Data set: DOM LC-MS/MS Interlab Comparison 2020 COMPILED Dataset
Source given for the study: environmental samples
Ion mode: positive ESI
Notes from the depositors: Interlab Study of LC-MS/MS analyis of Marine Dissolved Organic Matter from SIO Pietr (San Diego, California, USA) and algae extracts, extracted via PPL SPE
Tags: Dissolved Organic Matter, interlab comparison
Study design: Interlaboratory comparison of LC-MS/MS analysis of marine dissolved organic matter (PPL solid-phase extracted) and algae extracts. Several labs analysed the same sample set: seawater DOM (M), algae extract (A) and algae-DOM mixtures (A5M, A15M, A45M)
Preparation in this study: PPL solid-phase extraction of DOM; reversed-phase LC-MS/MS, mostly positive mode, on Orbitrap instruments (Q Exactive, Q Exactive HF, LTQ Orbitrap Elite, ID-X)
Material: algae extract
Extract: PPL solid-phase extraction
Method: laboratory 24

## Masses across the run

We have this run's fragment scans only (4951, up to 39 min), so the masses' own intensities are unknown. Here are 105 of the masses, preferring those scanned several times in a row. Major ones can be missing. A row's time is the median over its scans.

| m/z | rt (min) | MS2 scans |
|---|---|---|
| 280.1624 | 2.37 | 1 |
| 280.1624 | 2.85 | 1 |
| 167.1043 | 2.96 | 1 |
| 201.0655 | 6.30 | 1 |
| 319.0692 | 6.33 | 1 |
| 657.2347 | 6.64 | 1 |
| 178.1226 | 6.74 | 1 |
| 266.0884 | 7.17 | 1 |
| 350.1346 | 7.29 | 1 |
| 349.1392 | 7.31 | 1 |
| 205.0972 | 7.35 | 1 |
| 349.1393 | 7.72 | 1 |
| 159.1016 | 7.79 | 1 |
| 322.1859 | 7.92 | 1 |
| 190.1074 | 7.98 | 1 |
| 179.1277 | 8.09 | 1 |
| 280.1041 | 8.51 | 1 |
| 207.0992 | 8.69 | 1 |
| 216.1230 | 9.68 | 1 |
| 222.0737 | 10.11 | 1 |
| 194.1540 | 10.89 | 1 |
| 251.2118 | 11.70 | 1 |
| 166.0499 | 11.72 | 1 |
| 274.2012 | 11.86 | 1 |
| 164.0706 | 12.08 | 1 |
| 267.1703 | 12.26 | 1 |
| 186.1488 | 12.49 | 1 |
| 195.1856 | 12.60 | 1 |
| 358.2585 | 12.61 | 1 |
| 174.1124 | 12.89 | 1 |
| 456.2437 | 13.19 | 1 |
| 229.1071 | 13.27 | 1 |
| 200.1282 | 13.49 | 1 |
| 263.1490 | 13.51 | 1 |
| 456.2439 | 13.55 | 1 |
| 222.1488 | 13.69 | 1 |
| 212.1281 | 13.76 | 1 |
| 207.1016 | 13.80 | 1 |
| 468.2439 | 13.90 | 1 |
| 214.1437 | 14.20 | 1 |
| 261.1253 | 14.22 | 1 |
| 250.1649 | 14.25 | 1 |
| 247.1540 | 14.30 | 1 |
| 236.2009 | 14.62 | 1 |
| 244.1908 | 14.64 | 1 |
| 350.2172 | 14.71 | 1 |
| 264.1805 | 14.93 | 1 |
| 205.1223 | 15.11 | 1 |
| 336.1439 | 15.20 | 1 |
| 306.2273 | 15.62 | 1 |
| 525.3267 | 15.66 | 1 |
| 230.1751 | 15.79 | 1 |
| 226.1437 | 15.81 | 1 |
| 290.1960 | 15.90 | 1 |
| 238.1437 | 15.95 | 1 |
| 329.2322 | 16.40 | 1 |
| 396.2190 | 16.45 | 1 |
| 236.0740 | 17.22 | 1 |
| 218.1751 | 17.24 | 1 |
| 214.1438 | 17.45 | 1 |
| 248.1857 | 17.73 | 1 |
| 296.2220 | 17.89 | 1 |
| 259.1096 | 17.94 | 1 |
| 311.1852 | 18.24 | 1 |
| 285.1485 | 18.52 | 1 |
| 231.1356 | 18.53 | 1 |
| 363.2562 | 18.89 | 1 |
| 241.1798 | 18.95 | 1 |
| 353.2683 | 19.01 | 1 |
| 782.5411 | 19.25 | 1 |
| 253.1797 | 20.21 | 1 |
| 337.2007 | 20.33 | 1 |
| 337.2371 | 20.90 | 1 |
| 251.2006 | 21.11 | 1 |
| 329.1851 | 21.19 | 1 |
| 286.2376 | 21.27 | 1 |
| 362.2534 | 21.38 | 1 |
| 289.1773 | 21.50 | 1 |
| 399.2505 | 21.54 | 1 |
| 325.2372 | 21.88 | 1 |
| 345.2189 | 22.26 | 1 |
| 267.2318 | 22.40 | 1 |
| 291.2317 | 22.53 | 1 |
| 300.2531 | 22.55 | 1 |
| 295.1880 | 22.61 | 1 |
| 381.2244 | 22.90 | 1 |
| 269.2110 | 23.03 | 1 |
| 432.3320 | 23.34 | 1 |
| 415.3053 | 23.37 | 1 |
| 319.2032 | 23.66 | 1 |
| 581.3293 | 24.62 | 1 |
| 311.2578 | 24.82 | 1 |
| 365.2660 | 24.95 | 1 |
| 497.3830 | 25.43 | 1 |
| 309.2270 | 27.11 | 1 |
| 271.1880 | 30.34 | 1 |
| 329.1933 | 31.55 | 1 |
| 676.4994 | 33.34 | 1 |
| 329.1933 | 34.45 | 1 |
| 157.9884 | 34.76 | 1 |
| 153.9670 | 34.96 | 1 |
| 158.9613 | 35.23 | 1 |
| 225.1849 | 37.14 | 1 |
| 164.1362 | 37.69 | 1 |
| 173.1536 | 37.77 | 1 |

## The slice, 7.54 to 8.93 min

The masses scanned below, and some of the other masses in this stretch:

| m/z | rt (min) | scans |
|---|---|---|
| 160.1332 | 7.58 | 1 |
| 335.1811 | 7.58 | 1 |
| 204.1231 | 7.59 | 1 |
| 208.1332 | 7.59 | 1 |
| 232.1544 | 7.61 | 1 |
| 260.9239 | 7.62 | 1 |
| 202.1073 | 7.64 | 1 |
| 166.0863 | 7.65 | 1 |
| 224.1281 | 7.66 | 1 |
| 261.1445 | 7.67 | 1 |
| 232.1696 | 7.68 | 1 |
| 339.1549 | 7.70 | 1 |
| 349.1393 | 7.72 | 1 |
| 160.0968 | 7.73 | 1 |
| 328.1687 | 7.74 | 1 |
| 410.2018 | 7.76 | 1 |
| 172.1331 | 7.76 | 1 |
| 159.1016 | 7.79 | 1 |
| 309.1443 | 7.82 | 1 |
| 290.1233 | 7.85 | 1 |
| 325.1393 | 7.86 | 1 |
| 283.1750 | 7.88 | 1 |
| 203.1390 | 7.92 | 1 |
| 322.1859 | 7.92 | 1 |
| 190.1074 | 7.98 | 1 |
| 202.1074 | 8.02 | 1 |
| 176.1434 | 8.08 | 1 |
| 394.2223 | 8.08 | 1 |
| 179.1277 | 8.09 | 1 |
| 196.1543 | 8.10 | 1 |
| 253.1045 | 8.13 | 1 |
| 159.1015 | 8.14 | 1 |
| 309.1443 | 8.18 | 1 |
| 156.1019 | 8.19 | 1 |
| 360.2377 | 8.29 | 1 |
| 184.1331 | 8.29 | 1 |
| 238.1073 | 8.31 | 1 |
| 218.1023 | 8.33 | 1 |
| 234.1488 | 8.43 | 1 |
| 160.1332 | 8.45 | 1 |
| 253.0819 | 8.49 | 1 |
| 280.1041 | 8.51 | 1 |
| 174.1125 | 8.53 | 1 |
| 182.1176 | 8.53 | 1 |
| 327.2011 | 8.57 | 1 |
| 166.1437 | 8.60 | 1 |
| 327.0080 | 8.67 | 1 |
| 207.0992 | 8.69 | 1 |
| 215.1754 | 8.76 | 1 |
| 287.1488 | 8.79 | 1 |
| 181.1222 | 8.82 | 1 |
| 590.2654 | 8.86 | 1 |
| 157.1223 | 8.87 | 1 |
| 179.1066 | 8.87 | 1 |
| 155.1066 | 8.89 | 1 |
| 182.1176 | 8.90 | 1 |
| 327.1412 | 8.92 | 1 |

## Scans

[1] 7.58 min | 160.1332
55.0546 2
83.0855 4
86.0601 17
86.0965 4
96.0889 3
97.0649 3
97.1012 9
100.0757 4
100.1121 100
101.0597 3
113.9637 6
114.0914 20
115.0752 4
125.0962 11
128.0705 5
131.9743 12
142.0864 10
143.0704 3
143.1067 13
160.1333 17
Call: Composition C8H18NO2+; not identified further.
Peak assignments:
  160.1333 = C8H18NO2+ precursor
  143.1067 = C8H15O2+
  125.0962 = C8H13O+
  114.0914 = C6H12NO+
  100.1121 = C6H14N+
  100.0757 = C5H10NO+
  97.1012 = C7H13+
  86.0965 = C5H12N+
  86.0601 = C4H8NO+

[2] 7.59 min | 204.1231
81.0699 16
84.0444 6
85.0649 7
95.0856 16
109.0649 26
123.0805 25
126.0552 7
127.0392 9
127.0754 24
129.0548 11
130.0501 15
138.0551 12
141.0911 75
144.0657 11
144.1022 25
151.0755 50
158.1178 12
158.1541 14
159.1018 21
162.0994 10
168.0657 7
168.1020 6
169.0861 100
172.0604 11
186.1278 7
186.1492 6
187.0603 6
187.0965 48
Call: Composition C9H18NO4+; not identified further.
Peak assignments:
  187.0965 = C9H15O4+
  169.0861 = C9H13O3+
  168.1020 = C9H14NO2+
  159.1018 = C8H15O3+
  158.1178 = C8H16NO2+
  151.0755 = C9H11O2+
  141.0911 = C8H13O2+
  129.0548 = C6H9O3+
  127.0754 = C7H11O2+
  127.0392 = C6H7O3+
  123.0805 = C8H11O+
  109.0649 = C7H9O+
  95.0856 = C7H11+
  85.0649 = C5H9O+
  81.0699 = C6H9+

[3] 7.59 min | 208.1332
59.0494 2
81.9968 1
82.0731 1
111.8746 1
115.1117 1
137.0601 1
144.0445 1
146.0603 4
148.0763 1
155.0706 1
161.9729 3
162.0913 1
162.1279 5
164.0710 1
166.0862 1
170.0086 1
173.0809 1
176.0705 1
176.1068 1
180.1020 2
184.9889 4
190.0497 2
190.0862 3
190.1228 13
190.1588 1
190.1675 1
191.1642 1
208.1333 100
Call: Composition C12H18NO2+; not identified further.
Peak assignments:
  208.1333 = C12H18NO2+ precursor
  190.1228 = C12H16NO+
  180.1020 = C10H14NO2+
  176.1068 = C11H14NO+
  166.0862 = C9H12NO2+
  164.0710 = C9H10NO2+
  162.1279 = C11H16N+
  162.0913 = C10H12NO+
  148.0763 = C9H10NO+
  146.0603 = C9H8NO+
  137.0601 = C8H9O2+
  115.1117 = C7H15O+
  59.0494 = C3H7O+

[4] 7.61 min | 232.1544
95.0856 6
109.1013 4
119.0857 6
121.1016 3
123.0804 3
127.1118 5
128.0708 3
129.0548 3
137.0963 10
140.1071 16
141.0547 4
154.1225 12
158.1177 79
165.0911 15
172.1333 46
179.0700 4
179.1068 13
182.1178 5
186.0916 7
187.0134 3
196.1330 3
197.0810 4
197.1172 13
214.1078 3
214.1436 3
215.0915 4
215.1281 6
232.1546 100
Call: Composition C11H22NO4+; not identified further.
Peak assignments:
  232.1546 = C11H22NO4+ precursor
  215.1281 = C11H19O4+
  197.1172 = C11H17O3+
  196.1330 = C11H18NO2+
  182.1178 = C10H16NO2+
  179.1068 = C11H15O2+
  172.1333 = C9H18NO2+
  165.0911 = C10H13O2+
  158.1177 = C8H16NO2+
  154.1225 = C9H16NO+
  140.1071 = C8H14NO+
  137.0963 = C9H13O+
  127.1118 = C8H15O+
  119.0857 = C9H11+
  109.1013 = C8H13+
  95.0856 = C7H11+

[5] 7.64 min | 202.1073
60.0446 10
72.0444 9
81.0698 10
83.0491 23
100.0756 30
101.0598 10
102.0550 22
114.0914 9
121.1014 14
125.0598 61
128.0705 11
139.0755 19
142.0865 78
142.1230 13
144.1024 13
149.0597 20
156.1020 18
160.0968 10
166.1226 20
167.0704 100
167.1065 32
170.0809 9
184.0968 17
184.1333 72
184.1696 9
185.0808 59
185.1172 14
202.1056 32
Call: Composition C9H16NO4+; not identified further.
Peak assignments:
  202.1056 = C9H16NO4+ precursor
  185.0808 = C9H13O4+
  184.0968 = C9H14NO3+
  170.0809 = C8H12NO3+
  167.0704 = C9H11O3+
  160.0968 = C7H14NO3+
  156.1020 = C8H14NO2+
  149.0597 = C9H9O2+
  144.1024 = C7H14NO2+
  142.0865 = C7H12NO2+
  139.0755 = C8H11O2+
  128.0705 = C6H10NO2+
  125.0598 = C7H9O2+
  114.0914 = C6H12NO+
  102.0550 = C4H8NO2+
  101.0598 = C5H9O2+
  100.0756 = C5H10NO+
  83.0491 = C5H7O+
  81.0698 = C6H9+
  72.0444 = C3H6NO+
  60.0446 = C2H6NO+

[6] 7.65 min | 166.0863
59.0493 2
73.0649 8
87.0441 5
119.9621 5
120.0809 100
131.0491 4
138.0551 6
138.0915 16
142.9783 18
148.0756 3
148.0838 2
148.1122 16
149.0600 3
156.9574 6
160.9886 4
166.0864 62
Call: Composition C9H12NO2+; not identified further.
Peak assignments:
  166.0864 = C9H12NO2+ precursor
  138.0915 = C8H12NO+
  138.0551 = C7H8NO2+
  120.0809 = C8H10N+
  87.0441 = C4H7O2+
  73.0649 = C4H9O+

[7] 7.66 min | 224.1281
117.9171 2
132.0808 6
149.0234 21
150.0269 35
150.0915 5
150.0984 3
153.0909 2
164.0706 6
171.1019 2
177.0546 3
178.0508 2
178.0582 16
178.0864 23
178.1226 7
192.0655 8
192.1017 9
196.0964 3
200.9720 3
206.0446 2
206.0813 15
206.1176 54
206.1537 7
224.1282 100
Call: Composition C12H18NO3+; not identified further.
Peak assignments:
  224.1282 = C12H18NO3+ precursor
  206.1176 = C12H16NO2+
  196.0964 = C10H14NO3+
  192.1017 = C11H14NO2+
  178.1226 = C11H16NO+
  178.0864 = C10H12NO2+
  171.1019 = C9H15O3+
  164.0706 = C9H10NO2+
  150.0915 = C9H12NO+
  132.0808 = C9H10N+

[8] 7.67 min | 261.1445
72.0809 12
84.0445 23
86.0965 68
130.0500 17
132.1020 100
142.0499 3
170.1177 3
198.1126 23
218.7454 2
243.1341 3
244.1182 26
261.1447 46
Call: [M+H]+ of gamma-Glutamylleucine (C11H20N2O5); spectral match. C(N)(CCC(=O)NC(CC(C)C)C(=O)O)C(=O)O Stereochemistry is not determined. Belongs to Organic acids and derivatives / Carboxylic acids and derivatives.
Peak assignments:
  261.1447 = C11H21N2O5+ precursor
  244.1182 = C11H18NO5+
  243.1341 = C11H19N2O4+
  198.1126 = C10H16NO3+
  170.1177 = C9H16NO2+
  142.0499 = C6H8NO3+
  132.1020 = C6H14NO2+
  130.0500 = C5H8NO3+
  86.0965 = C5H12N+
  84.0445 = C4H6NO+

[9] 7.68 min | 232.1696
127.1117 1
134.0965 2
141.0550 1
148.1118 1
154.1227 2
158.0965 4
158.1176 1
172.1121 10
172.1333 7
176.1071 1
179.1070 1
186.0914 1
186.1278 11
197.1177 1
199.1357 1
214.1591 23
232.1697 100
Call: Composition C15H22NO+; not identified further.
Peak assignments:
  232.1697 = C15H22NO+ precursor
  214.1591 = C15H20N+
  186.1278 = C13H16N+
  172.1121 = C12H14N+
  158.0965 = C11H12N+
  154.1227 = C9H16NO+
  134.0965 = C9H12N+

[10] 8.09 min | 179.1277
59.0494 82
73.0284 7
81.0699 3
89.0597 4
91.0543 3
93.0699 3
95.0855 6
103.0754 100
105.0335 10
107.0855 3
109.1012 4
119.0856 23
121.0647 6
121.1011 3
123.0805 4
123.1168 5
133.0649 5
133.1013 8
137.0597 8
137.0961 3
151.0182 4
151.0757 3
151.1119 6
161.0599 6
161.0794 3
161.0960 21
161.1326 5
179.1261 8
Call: Ion C8H19O4+, likely [M+H]+ of C8H18O4; structure open.
Structure candidates for C8H18O4 [M+H]+, most likely first:
  2-(2-(2-ethoxyethoxy)ethoxy)ethanol, COCCOCCOCCOC (0.14)
  something else (0.86)
Peak assignments:
  179.1261 = C8H19O4+ precursor
  103.0754 = C5H11O2+
  95.0855 = C7H11+
  73.0284 = C3H5O2+
  59.0494 = C3H7O+

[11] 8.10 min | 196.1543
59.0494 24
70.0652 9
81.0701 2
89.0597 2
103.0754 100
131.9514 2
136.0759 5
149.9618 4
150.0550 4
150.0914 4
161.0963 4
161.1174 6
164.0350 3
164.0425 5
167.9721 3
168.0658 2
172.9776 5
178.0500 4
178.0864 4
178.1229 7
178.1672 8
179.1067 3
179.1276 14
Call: Comes out with scan 10, and the two masses fit one molecule, C8H18O4, as [M+H]+ there and [M+NH4]+ here. [M+NH4]+ of C8H18O4; a weak lead is 2-(2-(2-ethoxyethoxy)ethoxy)ethanol, COCCOCCOCCOC or something close to it. Likely class: Organooxygen compounds.
Structure candidates for C8H18O4 [M+NH4]+, most likely first:
  2-(2-(2-ethoxyethoxy)ethoxy)ethanol, COCCOCCOCCOC (0.29)
  something else (0.71)
Peak assignments:
  179.1276 = C8H19O4+
  161.1174 = C8H17O3+
  103.0754 = C5H11O2+
  59.0494 = C3H7O+

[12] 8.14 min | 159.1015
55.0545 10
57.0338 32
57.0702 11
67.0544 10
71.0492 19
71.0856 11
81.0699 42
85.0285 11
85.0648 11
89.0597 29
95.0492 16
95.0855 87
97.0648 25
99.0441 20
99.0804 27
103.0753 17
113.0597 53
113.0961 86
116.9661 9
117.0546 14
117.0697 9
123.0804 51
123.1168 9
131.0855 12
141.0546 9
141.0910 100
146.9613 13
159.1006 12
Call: Level 3: related to the [M+H]+ ion of Allyl hexanoate, C=CCOC(=O)CCCCC, with +O -CH2 (+1.9793 Da). Ion C8H15O3+, neutral C8H14O3. The link is tentative.
Peak assignments:
  159.1006 = C8H15O3+ precursor
  141.0910 = C8H13O2+
  123.0804 = C8H11O+
  117.0546 = C5H9O3+
  113.0961 = C7H13O+
  113.0597 = C6H9O2+
  99.0804 = C6H11O+
  99.0441 = C5H7O2+
  97.0648 = C6H9O+
  95.0855 = C7H11+
  95.0492 = C6H7O+
  85.0648 = C5H9O+
  85.0285 = C4H5O2+
  81.0699 = C6H9+
  71.0856 = C5H11+
  71.0492 = C4H7O+
  67.0544 = C5H7+
  57.0702 = C4H9+
  57.0338 = C3H5O+
  55.0545 = C4H7+

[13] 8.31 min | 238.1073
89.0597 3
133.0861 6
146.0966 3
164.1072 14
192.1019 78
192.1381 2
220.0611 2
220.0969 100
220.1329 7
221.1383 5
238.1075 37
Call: Ion C12H16NO4+, likely [M+H]+ of C12H15NO4; structure open.
Peak assignments:
  238.1075 = C12H16NO4+ precursor
  220.0969 = C12H14NO3+
  192.1019 = C11H14NO2+
  164.1072 = C10H14NO+
  133.0861 = C6H13O3+

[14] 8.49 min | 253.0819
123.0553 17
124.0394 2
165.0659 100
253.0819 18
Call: Composition C11H13N2O5+; not identified further.
Peak assignments:
  253.0819 = C11H13N2O5+ precursor
  165.0659 = C8H9N2O2+
  123.0553 = C6H7N2O+

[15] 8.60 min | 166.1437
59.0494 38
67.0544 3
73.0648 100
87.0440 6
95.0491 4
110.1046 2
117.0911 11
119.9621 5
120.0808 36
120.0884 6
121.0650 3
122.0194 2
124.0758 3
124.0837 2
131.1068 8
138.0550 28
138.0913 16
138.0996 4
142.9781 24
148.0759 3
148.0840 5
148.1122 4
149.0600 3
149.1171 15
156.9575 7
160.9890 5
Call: Ion C7H20NO3+, likely [M+NH4]+ of C7H16O3; structure open.
Peak assignments:
  149.1171 = C7H17O3+
  131.1068 = C7H15O2+
  117.0911 = C6H13O2+
  87.0440 = C4H7O2+
  73.0648 = C4H9O+
  59.0494 = C3H7O+

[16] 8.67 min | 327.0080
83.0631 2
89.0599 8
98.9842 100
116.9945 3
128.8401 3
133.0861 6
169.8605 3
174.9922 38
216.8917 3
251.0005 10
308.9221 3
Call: Ion formula probably C9H19Cl3O4P+.
Structure candidates for C9H18Cl3O4P [M+H]+, most likely first:
  Tris(2-chloropropyl) phosphate, CC(Cl)COP(=O)(OCC(C)Cl)OCC(C)Cl (0.19)
  Tris(1-chloro-2-propyl)phosphate, CC(CCl)OP(=O)(OC(C)CCl)OC(C)CCl (0.17)
  bis(1-chloropropan-2-yl) 2-chloropropyl phosphate, CC(Cl)COP(=O)(OC(C)CCl)OC(C)CCl (0.06)
  1-chloropropan-2-yl bis(2-chloropropyl) phosphate, CC(Cl)COP(=O)(OCC(C)Cl)OC(C)CCl (0.04)
  Tris(3-chloropropyl) phosphate, O=P(OCCCCl)(OCCCCl)OCCCCl (0.04)
  something else (0.50)

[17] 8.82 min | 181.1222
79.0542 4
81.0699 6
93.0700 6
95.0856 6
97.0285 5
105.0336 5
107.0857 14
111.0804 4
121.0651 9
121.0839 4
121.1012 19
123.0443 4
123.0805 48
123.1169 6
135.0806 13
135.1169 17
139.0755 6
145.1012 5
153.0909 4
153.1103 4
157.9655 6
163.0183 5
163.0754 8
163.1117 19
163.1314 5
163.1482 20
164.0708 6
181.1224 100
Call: Composition C11H17O2+; not identified further.
Structure candidates for C11H16O2 [M+H]+, most likely first:
  Dihydroactinidiolide, CC1(C)CCCC2(C)OC(=O)C=C12 (0.09)
  CC1=C(C)C2(C)CC(=O)OC2(C)C1 (0.04)
  something else (0.87)
Peak assignments:
  181.1224 = C11H17O2+ precursor
  163.1117 = C11H15O+
  153.0909 = C9H13O2+
  145.1012 = C11H13+
  139.0755 = C8H11O2+
  135.1169 = C10H15+
  135.0806 = C9H11O+
  123.1169 = C9H15+
  123.0805 = C8H11O+
  123.0443 = C7H7O2+
  121.0651 = C8H9O+
  111.0804 = C7H11O+
  107.0857 = C8H11+
  97.0285 = C5H5O2+
  95.0856 = C7H11+
  93.0700 = C7H9+
  81.0699 = C6H9+
  79.0542 = C6H7+

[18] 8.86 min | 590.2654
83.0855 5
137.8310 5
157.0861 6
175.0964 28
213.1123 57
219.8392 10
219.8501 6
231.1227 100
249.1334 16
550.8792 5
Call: Ion C23H44NO16+, likely [M+NH4]+ of C23H40O16; structure open.
Peak assignments:
  249.1334 = C11H21O6+
  231.1227 = C11H19O5+
  213.1123 = C11H17O4+
  175.0964 = C8H15O4+
  157.0861 = C8H13O3+
  83.0855 = C6H11+

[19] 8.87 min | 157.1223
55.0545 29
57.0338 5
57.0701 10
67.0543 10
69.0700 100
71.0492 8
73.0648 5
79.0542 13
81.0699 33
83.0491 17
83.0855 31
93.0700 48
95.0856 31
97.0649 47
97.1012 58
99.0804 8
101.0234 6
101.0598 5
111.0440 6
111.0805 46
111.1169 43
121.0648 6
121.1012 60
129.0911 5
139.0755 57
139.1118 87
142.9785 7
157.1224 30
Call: Ion C9H17O2+, likely [M+H]+ of C9H16O2; structure open. Likely class: Lactones.
Structure candidates for C9H16O2 [M+H]+, most likely first:
  Delta-nonalactone, CCCCC1CCCC(=O)O1 (0.10)
  Allyl hexanoate, C=CCOC(=O)CCCCC (0.08)
  Hept-trans-2-en-1-yl acetate, CCCCC=CCOC(C)=O (0.06)
  8-ethyloxocan-2-one, CCC1CCCCCC(=O)O1 (0.06)
  -Nonanolactone, CCCCCC1CCC(=O)O1 (0.05)
  something else (0.65)
Peak assignments:
  157.1224 = C9H17O2+ precursor
  139.1118 = C9H15O+
  129.0911 = C7H13O2+
  111.1169 = C8H15+
  111.0805 = C7H11O+
  101.0598 = C5H9O2+
  99.0804 = C6H11O+
  97.1012 = C7H13+
  97.0649 = C6H9O+
  95.0856 = C7H11+
  93.0700 = C7H9+
  83.0855 = C6H11+
  83.0491 = C5H7O+
  81.0699 = C6H9+
  79.0542 = C6H7+
  73.0648 = C4H9O+
  71.0492 = C4H7O+
  69.0700 = C5H9+
  67.0543 = C5H7+
  57.0701 = C4H9+
  57.0338 = C3H5O+
  55.0545 = C4H7+

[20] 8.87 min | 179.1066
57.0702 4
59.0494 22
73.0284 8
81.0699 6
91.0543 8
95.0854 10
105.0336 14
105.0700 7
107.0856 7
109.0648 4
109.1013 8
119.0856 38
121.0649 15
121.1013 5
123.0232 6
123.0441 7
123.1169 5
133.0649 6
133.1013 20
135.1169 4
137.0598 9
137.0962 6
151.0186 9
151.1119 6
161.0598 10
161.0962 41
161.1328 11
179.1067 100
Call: Composition C11H15O2+; not identified further.
Peak assignments:
  179.1067 = C11H15O2+ precursor
  161.0962 = C11H13O+
  151.1119 = C10H15O+
  137.0962 = C9H13O+
  137.0598 = C8H9O2+
  135.1169 = C10H15+
  133.1013 = C10H13+
  133.0649 = C9H9O+
  123.1169 = C9H15+
  123.0441 = C7H7O2+
  121.0649 = C8H9O+
  119.0856 = C9H11+
  109.1013 = C8H13+
  109.0648 = C7H9O+
  107.0856 = C8H11+
  105.0700 = C8H9+
  105.0336 = C7H5O+
  95.0854 = C7H11+
  91.0543 = C7H7+
  81.0699 = C6H9+
  73.0284 = C3H5O2+
  59.0494 = C3H7O+
  57.0702 = C4H9+

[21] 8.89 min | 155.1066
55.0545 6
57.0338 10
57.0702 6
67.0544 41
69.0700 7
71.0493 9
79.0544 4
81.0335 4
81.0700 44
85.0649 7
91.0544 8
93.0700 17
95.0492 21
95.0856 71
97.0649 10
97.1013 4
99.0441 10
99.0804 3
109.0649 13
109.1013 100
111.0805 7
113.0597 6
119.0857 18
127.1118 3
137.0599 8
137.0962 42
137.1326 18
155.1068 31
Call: Composition C9H15O2+; not identified further.
Peak assignments:
  155.1068 = C9H15O2+ precursor
  137.0962 = C9H13O+
  119.0857 = C9H11+
  113.0597 = C6H9O2+
  111.0805 = C7H11O+
  109.1013 = C8H13+
  109.0649 = C7H9O+
  99.0441 = C5H7O2+
  97.1013 = C7H13+
  97.0649 = C6H9O+
  95.0856 = C7H11+
  95.0492 = C6H7O+
  93.0700 = C7H9+
  91.0544 = C7H7+
  85.0649 = C5H9O+
  81.0700 = C6H9+
  81.0335 = C5H5O+
  71.0493 = C4H7O+
  69.0700 = C5H9+
  67.0544 = C5H7+
  57.0702 = C4H9+
  57.0338 = C3H5O+
  55.0545 = C4H7+

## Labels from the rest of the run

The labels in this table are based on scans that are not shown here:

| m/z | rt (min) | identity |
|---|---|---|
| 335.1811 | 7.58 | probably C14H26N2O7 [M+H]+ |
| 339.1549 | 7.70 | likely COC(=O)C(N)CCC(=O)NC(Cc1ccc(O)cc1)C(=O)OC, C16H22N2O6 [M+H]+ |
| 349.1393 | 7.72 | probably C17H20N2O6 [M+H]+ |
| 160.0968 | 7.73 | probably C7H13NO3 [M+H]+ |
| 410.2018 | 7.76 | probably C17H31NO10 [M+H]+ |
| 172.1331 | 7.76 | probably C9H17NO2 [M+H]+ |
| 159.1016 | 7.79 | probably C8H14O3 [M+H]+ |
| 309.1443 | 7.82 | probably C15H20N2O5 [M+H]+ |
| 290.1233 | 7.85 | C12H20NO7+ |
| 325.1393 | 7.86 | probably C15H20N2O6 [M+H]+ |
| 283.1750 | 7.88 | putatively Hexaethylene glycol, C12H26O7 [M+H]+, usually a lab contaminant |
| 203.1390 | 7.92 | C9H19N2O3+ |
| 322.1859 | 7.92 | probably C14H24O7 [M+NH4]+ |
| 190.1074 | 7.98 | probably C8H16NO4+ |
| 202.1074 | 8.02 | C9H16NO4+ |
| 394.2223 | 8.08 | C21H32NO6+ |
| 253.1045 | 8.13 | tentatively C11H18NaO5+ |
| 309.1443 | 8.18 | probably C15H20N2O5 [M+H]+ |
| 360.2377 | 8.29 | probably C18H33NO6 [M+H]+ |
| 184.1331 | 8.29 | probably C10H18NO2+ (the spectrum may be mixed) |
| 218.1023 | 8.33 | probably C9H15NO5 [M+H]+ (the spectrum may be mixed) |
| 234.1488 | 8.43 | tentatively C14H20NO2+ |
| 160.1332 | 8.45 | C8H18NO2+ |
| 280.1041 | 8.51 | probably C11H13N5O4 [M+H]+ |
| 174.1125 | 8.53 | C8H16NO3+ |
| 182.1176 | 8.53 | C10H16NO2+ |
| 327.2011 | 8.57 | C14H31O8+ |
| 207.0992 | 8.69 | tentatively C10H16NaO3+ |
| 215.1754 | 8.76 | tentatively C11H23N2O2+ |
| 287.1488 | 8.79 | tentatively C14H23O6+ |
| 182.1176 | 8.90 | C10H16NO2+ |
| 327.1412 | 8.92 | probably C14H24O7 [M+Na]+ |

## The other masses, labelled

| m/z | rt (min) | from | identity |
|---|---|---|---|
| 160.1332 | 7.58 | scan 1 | C8H18NO2+ |
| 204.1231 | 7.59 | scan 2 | C9H18NO4+ |
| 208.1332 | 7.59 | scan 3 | C12H18NO2+ |
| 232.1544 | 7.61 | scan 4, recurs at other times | C11H22NO4+ (perhaps background, or a peak's tail) |
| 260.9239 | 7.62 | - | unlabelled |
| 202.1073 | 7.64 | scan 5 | C9H16NO4+ |
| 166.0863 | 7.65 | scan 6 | C9H12NO2+ |
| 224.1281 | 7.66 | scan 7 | C12H18NO3+ |
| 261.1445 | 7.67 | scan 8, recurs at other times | putatively gamma-Glutamylleucine or an isomer, C11H20N2O5 [M+H]+ (perhaps background, or a peak's tail) |
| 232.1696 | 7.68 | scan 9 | C15H22NO+ |
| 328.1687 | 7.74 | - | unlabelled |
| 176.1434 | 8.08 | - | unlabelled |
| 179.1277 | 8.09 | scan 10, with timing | probably [M+H]+ of the molecule that gives 196.1543 (tentatively 2-(2-(2-ethoxyethoxy)ethoxy)ethanol or an isomer), usually a lab contaminant |
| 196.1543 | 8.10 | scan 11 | tentatively 2-(2-(2-ethoxyethoxy)ethoxy)ethanol or an isomer, C8H18O4 [M+NH4]+, usually a lab contaminant |
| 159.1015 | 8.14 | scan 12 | probably C8H14O3 [M+H]+ |
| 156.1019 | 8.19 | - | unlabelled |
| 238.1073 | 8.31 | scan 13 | probably C12H15NO4 [M+H]+ |
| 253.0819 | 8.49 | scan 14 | C11H13N2O5+ |
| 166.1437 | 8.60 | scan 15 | probably C7H16O3 [M+NH4]+ |
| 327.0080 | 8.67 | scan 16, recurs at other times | tentatively C9H19Cl3O4P+ (perhaps background, or a peak's tail) |
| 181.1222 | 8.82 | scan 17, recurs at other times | C11H17O2+ (perhaps background, or a peak's tail) |
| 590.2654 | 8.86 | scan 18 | probably C23H40O16 [M+NH4]+ |
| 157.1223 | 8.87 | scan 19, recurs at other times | probably C9H16O2 [M+H]+ (perhaps background, or a peak's tail) |
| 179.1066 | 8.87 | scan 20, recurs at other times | C11H15O2+ (perhaps background, or a peak's tail) |
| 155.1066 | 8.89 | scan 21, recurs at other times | C9H15O2+ (perhaps background, or a peak's tail) |

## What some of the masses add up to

- At 8.10 min, 2 masses probably come from one molecule, tentatively 2-(2-(2-ethoxyethoxy)ethoxy)ethanol or an isomer (C8H18O4), usually a lab contaminant: 196.1543 [M+NH4]+ and 179.1277 [M+H]+.